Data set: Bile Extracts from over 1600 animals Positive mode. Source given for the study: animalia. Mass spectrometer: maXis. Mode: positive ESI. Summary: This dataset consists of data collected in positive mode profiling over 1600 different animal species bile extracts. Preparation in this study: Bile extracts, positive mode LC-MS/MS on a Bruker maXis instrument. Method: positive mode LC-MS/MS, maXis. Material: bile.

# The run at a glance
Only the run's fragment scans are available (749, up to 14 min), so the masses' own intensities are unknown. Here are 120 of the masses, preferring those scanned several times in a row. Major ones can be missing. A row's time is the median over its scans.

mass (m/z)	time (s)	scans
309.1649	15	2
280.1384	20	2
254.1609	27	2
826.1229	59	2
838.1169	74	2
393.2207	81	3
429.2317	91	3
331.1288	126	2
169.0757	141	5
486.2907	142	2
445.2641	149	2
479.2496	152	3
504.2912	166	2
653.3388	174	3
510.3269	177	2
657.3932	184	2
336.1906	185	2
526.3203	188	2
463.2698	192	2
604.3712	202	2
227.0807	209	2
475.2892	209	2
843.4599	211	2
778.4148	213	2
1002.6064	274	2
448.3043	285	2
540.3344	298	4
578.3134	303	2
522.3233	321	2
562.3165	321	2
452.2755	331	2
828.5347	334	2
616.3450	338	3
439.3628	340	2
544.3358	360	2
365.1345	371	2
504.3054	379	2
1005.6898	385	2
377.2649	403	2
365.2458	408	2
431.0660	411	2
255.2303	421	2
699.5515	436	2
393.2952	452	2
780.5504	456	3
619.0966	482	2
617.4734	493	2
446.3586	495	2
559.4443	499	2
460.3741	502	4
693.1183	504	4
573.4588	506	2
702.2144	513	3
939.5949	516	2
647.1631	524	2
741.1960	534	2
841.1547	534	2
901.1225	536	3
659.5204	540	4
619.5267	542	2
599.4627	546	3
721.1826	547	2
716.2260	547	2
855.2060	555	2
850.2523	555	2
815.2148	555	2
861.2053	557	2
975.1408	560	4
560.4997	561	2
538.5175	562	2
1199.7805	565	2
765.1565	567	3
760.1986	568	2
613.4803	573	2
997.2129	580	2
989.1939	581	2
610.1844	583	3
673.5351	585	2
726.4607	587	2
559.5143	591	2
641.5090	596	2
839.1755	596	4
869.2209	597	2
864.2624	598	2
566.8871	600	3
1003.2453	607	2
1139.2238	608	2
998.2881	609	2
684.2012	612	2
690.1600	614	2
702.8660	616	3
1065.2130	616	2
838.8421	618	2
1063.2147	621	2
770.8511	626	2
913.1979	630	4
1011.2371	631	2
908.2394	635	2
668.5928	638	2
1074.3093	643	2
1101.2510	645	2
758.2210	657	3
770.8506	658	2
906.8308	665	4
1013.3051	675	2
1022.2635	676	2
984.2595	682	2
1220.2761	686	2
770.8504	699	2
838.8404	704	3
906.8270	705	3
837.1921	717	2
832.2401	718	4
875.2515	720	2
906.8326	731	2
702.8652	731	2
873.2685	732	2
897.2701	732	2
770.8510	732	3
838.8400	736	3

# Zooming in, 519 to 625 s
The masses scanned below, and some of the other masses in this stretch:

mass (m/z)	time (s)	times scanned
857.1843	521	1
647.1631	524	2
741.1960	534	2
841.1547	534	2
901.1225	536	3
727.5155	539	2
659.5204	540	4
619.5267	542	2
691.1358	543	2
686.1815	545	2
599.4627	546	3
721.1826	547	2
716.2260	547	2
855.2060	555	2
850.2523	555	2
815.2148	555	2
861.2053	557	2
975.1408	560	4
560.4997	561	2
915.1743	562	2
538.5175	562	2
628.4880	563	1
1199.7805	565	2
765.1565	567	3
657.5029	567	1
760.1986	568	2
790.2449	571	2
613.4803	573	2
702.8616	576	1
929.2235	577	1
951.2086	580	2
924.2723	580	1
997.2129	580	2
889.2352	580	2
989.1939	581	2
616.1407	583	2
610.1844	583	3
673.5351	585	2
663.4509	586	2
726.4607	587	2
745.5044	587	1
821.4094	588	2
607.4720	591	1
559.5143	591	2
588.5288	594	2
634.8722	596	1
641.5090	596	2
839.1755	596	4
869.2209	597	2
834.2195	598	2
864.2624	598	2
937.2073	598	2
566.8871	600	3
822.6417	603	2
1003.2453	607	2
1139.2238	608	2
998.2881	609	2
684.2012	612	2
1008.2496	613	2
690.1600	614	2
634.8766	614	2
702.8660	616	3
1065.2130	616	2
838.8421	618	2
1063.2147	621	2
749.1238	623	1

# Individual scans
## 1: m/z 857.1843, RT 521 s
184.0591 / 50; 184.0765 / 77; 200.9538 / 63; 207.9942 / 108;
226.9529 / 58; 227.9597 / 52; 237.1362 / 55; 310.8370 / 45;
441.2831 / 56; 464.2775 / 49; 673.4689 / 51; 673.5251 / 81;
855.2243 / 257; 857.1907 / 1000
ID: Reads as siloxane background ion. A better scan would help confirm this. Confidence 0.93.

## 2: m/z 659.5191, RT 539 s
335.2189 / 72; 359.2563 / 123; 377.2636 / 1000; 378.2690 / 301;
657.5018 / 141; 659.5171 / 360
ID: Tentative composition C39H72NaO6+.

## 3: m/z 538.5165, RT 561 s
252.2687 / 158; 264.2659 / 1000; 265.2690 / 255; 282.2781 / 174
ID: Lipid: Cer 18:1;O2/16:0 (C34H67NO3, [M+H]+). Double-bond positions are not determined.
Peak formulas, by exact mass: 282.2781 C18H36NO+ | 264.2659 C18H34N+ | 252.2687 C17H34N+

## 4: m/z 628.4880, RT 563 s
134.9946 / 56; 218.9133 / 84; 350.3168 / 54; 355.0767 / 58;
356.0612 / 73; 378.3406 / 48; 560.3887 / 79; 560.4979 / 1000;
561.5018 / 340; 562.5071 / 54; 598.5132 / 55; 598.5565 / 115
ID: Tentative composition C37H67NNaO5+. Another ion of the same compound would help confirm this. Confidence 0.60.

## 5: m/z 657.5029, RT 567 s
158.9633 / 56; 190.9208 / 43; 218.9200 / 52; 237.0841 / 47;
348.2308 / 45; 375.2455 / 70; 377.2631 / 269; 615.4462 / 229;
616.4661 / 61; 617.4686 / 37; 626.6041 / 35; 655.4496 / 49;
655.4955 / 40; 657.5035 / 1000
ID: Tentative composition C39H70NaO6+. A better scan would help confirm this.

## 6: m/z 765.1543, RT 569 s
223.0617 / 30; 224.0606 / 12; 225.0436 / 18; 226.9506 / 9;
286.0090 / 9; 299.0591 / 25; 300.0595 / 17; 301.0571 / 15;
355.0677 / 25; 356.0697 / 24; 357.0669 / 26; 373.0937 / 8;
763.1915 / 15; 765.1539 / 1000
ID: Reads as siloxane background ion. A better scan would help confirm this. Confidence 0.93.

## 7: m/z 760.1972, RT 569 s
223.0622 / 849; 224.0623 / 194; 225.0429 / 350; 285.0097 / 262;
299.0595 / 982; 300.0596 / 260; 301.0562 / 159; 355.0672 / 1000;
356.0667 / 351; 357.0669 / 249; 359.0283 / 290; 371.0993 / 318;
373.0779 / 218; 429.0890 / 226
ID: Reads as siloxane background ion. Confidence 0.95.

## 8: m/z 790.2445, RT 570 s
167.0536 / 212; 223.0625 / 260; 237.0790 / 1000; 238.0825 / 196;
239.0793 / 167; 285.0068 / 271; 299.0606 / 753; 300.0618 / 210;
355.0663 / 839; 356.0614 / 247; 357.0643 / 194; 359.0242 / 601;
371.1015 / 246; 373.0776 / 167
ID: Reads as siloxane background ion. Confidence 0.95.

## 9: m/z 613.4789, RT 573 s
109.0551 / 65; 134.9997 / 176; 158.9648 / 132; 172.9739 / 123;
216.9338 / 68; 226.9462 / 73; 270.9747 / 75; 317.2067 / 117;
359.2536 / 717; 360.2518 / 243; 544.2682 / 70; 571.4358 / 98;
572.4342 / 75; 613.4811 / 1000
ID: Tentative composition C39H65O5+.
Peak formulas, by exact mass: 613.4811 C39H65O5+ (precursor) | 571.4358 C36H59O5+ loss of C3H6 | 359.2536 C23H35O3+ | 317.2067 C20H29O3+

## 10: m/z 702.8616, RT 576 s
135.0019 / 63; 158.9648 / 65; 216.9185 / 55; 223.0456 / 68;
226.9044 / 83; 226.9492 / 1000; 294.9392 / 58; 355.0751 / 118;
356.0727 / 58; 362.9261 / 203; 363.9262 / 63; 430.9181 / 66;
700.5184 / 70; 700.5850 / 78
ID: Reads as salt cluster ion. A better scan would help confirm this. Confidence 0.75.

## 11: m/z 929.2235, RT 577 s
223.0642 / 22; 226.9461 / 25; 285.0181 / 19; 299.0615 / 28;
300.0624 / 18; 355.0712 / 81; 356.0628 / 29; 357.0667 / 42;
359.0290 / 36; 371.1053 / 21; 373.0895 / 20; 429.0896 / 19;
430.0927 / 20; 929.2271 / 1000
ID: Reads as siloxane background ion. A better scan would help confirm this. Confidence 0.93.

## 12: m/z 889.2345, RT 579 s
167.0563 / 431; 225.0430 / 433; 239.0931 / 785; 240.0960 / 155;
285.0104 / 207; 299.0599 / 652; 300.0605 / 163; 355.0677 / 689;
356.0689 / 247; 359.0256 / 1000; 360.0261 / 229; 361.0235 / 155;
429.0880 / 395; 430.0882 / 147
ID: Reads as siloxane background ion. Confidence 0.95.

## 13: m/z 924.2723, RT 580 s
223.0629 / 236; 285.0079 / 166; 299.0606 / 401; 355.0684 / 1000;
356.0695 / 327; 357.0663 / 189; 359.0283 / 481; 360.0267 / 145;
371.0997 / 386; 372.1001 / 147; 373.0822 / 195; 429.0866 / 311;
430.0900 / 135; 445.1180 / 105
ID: Reads as siloxane background ion. Confidence 0.95.

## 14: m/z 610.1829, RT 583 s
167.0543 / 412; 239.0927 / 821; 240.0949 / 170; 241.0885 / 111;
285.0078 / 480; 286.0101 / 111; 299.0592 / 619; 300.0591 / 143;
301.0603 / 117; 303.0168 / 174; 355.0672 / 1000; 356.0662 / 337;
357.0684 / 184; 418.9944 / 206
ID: Reads as siloxane background ion. A better scan would help confirm this. Confidence 0.93.

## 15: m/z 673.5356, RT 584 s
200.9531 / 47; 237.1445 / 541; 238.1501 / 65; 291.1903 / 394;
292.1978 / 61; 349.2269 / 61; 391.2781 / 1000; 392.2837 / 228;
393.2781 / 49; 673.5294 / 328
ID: Tentative composition C40H74NaO6+. A better scan would help confirm this. Confidence 0.67.
Peak formulas, by exact mass: 673.5294 C40H74NaO6+ (precursor) | 391.2781 C22H40NaO4+ | 291.1903 C16H28NaO3+ | 237.1445 C12H22NaO3+

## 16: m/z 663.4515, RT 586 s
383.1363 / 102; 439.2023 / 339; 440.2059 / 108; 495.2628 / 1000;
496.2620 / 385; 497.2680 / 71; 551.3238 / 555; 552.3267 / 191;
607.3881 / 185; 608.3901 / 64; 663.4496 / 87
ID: Level 2: Tris(2,4-di-tert-butylphenyl)phosphate | C42H63O4P | [M+H]+ | CC(C)(C)c1ccc(OP(=O)(Oc2ccc(C(C)(C)C)cc2C(C)(C)C)Oc2ccc(C(C)(C)C)cc2C(C)(C)C)c(C(C)(C)C)c1.
Peak formulas, by exact mass: 663.4496 C42H64O4P+ (precursor) | 607.3881 C38H56O4P+ loss of C4H8 | 495.2628 C30H40O4P+ loss of C12H24 | 439.2023 C26H32O4P+ | 383.1363 C22H24O4P+

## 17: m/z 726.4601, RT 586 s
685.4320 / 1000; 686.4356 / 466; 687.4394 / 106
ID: Ranked ion formulas (unconfirmed): C35H68NO14+ 0.10.

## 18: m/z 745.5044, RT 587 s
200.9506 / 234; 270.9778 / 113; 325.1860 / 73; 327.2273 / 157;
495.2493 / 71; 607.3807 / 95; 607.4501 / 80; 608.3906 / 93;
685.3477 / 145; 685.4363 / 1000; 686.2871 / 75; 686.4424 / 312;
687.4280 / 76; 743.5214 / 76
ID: Tentative composition C39H74N2O9P+. A better scan would help confirm this. Confidence 0.60.
Peak formulas, by exact mass: 687.4280 C35H64N2O9P+ loss of C4H10 | 685.4363 C37H66O9P+ loss of C2H8N2 | 608.3906 C30H59NO9P+ loss of C9H15N | 495.2493 C21H40N2O9P+

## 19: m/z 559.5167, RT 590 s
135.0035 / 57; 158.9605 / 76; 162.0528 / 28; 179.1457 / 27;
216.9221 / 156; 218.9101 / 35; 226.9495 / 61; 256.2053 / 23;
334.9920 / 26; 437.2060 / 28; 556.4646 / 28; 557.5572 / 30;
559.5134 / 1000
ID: Reads as inorganic or metal-containing ion. A better scan would help confirm this. Confidence 0.77.

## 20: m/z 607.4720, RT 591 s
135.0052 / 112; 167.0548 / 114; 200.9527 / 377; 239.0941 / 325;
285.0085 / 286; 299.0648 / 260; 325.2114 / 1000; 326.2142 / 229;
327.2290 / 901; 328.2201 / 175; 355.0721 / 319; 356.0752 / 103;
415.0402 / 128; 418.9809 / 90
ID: C38H64NaO4+; most likely C38H64O4 as [M+Na]+. No structure assigned.

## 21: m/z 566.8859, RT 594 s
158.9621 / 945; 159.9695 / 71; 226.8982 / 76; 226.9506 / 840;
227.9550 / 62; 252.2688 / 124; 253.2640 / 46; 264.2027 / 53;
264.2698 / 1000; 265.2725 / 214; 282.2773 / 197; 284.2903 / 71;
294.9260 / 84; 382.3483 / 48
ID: Reads as salt cluster ion. A better scan would help confirm this. Confidence 0.68.

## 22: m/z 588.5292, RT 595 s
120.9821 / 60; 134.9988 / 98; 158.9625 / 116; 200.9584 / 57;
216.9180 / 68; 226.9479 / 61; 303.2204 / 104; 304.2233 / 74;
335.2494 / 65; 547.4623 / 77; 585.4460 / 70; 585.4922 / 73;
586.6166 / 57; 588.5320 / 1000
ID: Ion formula C36H71NNaO3+; adduct and structure open. Another ion of the same compound would help confirm this.

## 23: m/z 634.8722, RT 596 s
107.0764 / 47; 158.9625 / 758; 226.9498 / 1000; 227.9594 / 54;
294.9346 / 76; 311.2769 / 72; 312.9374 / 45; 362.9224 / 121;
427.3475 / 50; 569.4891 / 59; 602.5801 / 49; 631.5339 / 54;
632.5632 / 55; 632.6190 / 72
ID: Reads as salt cluster ion. Confidence 0.80.

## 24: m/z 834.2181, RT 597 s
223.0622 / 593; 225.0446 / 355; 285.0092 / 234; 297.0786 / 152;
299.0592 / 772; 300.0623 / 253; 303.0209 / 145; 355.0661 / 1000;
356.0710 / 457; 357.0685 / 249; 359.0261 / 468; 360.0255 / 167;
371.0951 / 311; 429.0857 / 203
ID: Reads as siloxane background ion. Confidence 0.95.

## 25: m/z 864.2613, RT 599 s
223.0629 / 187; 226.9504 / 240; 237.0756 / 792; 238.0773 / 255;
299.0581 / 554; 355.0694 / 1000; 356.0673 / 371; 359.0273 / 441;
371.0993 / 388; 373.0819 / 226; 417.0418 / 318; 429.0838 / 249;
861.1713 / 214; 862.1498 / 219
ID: Reads as siloxane background ion. Confidence 0.95.

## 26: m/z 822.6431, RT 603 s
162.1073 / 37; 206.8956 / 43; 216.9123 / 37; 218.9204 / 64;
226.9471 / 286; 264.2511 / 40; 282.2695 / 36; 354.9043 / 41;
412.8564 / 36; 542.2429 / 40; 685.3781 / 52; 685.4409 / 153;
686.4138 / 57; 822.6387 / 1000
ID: Tentative composition C46H89NNaO9+. A better scan would help confirm this.

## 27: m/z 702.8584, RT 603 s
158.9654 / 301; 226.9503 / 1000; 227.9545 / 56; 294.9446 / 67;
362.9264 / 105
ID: Reads as salt cluster ion. A better scan would help confirm this. Confidence 0.80.

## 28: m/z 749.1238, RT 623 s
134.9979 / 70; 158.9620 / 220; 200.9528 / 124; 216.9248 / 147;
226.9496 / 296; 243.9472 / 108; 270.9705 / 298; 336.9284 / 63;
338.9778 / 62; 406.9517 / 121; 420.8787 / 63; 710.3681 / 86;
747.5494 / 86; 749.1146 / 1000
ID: Ranked ion formulas (unconfirmed): C23H35N4O20P2+ 0.09.

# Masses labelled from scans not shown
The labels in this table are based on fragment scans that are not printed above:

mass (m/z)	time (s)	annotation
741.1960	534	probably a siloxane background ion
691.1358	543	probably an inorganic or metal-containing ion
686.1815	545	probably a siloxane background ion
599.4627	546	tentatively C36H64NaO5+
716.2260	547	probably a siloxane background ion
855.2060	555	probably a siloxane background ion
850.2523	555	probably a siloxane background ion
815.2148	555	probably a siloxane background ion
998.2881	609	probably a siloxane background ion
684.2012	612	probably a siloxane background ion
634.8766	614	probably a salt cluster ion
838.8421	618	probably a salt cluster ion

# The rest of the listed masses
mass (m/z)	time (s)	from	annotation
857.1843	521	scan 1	probably a siloxane background ion
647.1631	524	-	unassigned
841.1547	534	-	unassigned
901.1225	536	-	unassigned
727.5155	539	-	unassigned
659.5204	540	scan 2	tentatively C39H72NaO6+
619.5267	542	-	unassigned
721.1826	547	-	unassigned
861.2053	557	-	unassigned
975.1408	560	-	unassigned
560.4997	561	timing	probably [M+Na]+ of the molecule that gives 538.5175 (Cer 18:1;O2/16:0)
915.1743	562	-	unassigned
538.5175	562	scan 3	Cer 18:1;O2/16:0, C34H67NO3 [M+H]+
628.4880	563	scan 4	tentatively C37H67NNaO5+
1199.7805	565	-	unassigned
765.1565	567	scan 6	probably a siloxane background ion
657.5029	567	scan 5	tentatively C39H70NaO6+
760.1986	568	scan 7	probably a siloxane background ion
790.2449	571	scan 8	probably a siloxane background ion
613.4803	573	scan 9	tentatively C39H65O5+
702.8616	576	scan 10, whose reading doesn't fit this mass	unassigned
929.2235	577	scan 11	probably a siloxane background ion
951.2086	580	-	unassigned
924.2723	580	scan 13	probably a siloxane background ion
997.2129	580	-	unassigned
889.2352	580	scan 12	probably a siloxane background ion
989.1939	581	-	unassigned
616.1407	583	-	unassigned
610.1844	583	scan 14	probably a siloxane background ion
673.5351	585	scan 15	tentatively C40H74NaO6+
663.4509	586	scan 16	putatively Tris(2,4-di-tert-butylphenyl)phosphate, C42H63O4P [M+H]+, usually a lab contaminant
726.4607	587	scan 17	unassigned
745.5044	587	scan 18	tentatively C39H74N2O9P+
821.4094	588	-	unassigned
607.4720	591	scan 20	probably C38H64O4 [M+Na]+
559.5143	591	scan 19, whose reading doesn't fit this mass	unassigned
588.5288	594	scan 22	probably C36H71NNaO3+
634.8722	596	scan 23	probably a salt cluster ion
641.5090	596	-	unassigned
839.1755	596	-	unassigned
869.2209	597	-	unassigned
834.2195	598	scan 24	probably a siloxane background ion
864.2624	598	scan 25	probably a siloxane background ion
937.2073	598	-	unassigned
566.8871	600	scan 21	probably a salt cluster ion
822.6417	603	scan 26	tentatively C46H89NNaO9+
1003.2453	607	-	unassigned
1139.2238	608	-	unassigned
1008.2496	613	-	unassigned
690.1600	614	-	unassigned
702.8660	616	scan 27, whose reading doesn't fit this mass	unassigned
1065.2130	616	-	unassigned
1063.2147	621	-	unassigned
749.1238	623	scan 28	unassigned

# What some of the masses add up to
- At 562 s, 2 masses probably come from one molecule, Cer 18:1;O2/16:0 (C34H67NO3): 538.5175 [M+H]+ and 560.4997 [M+Na]+.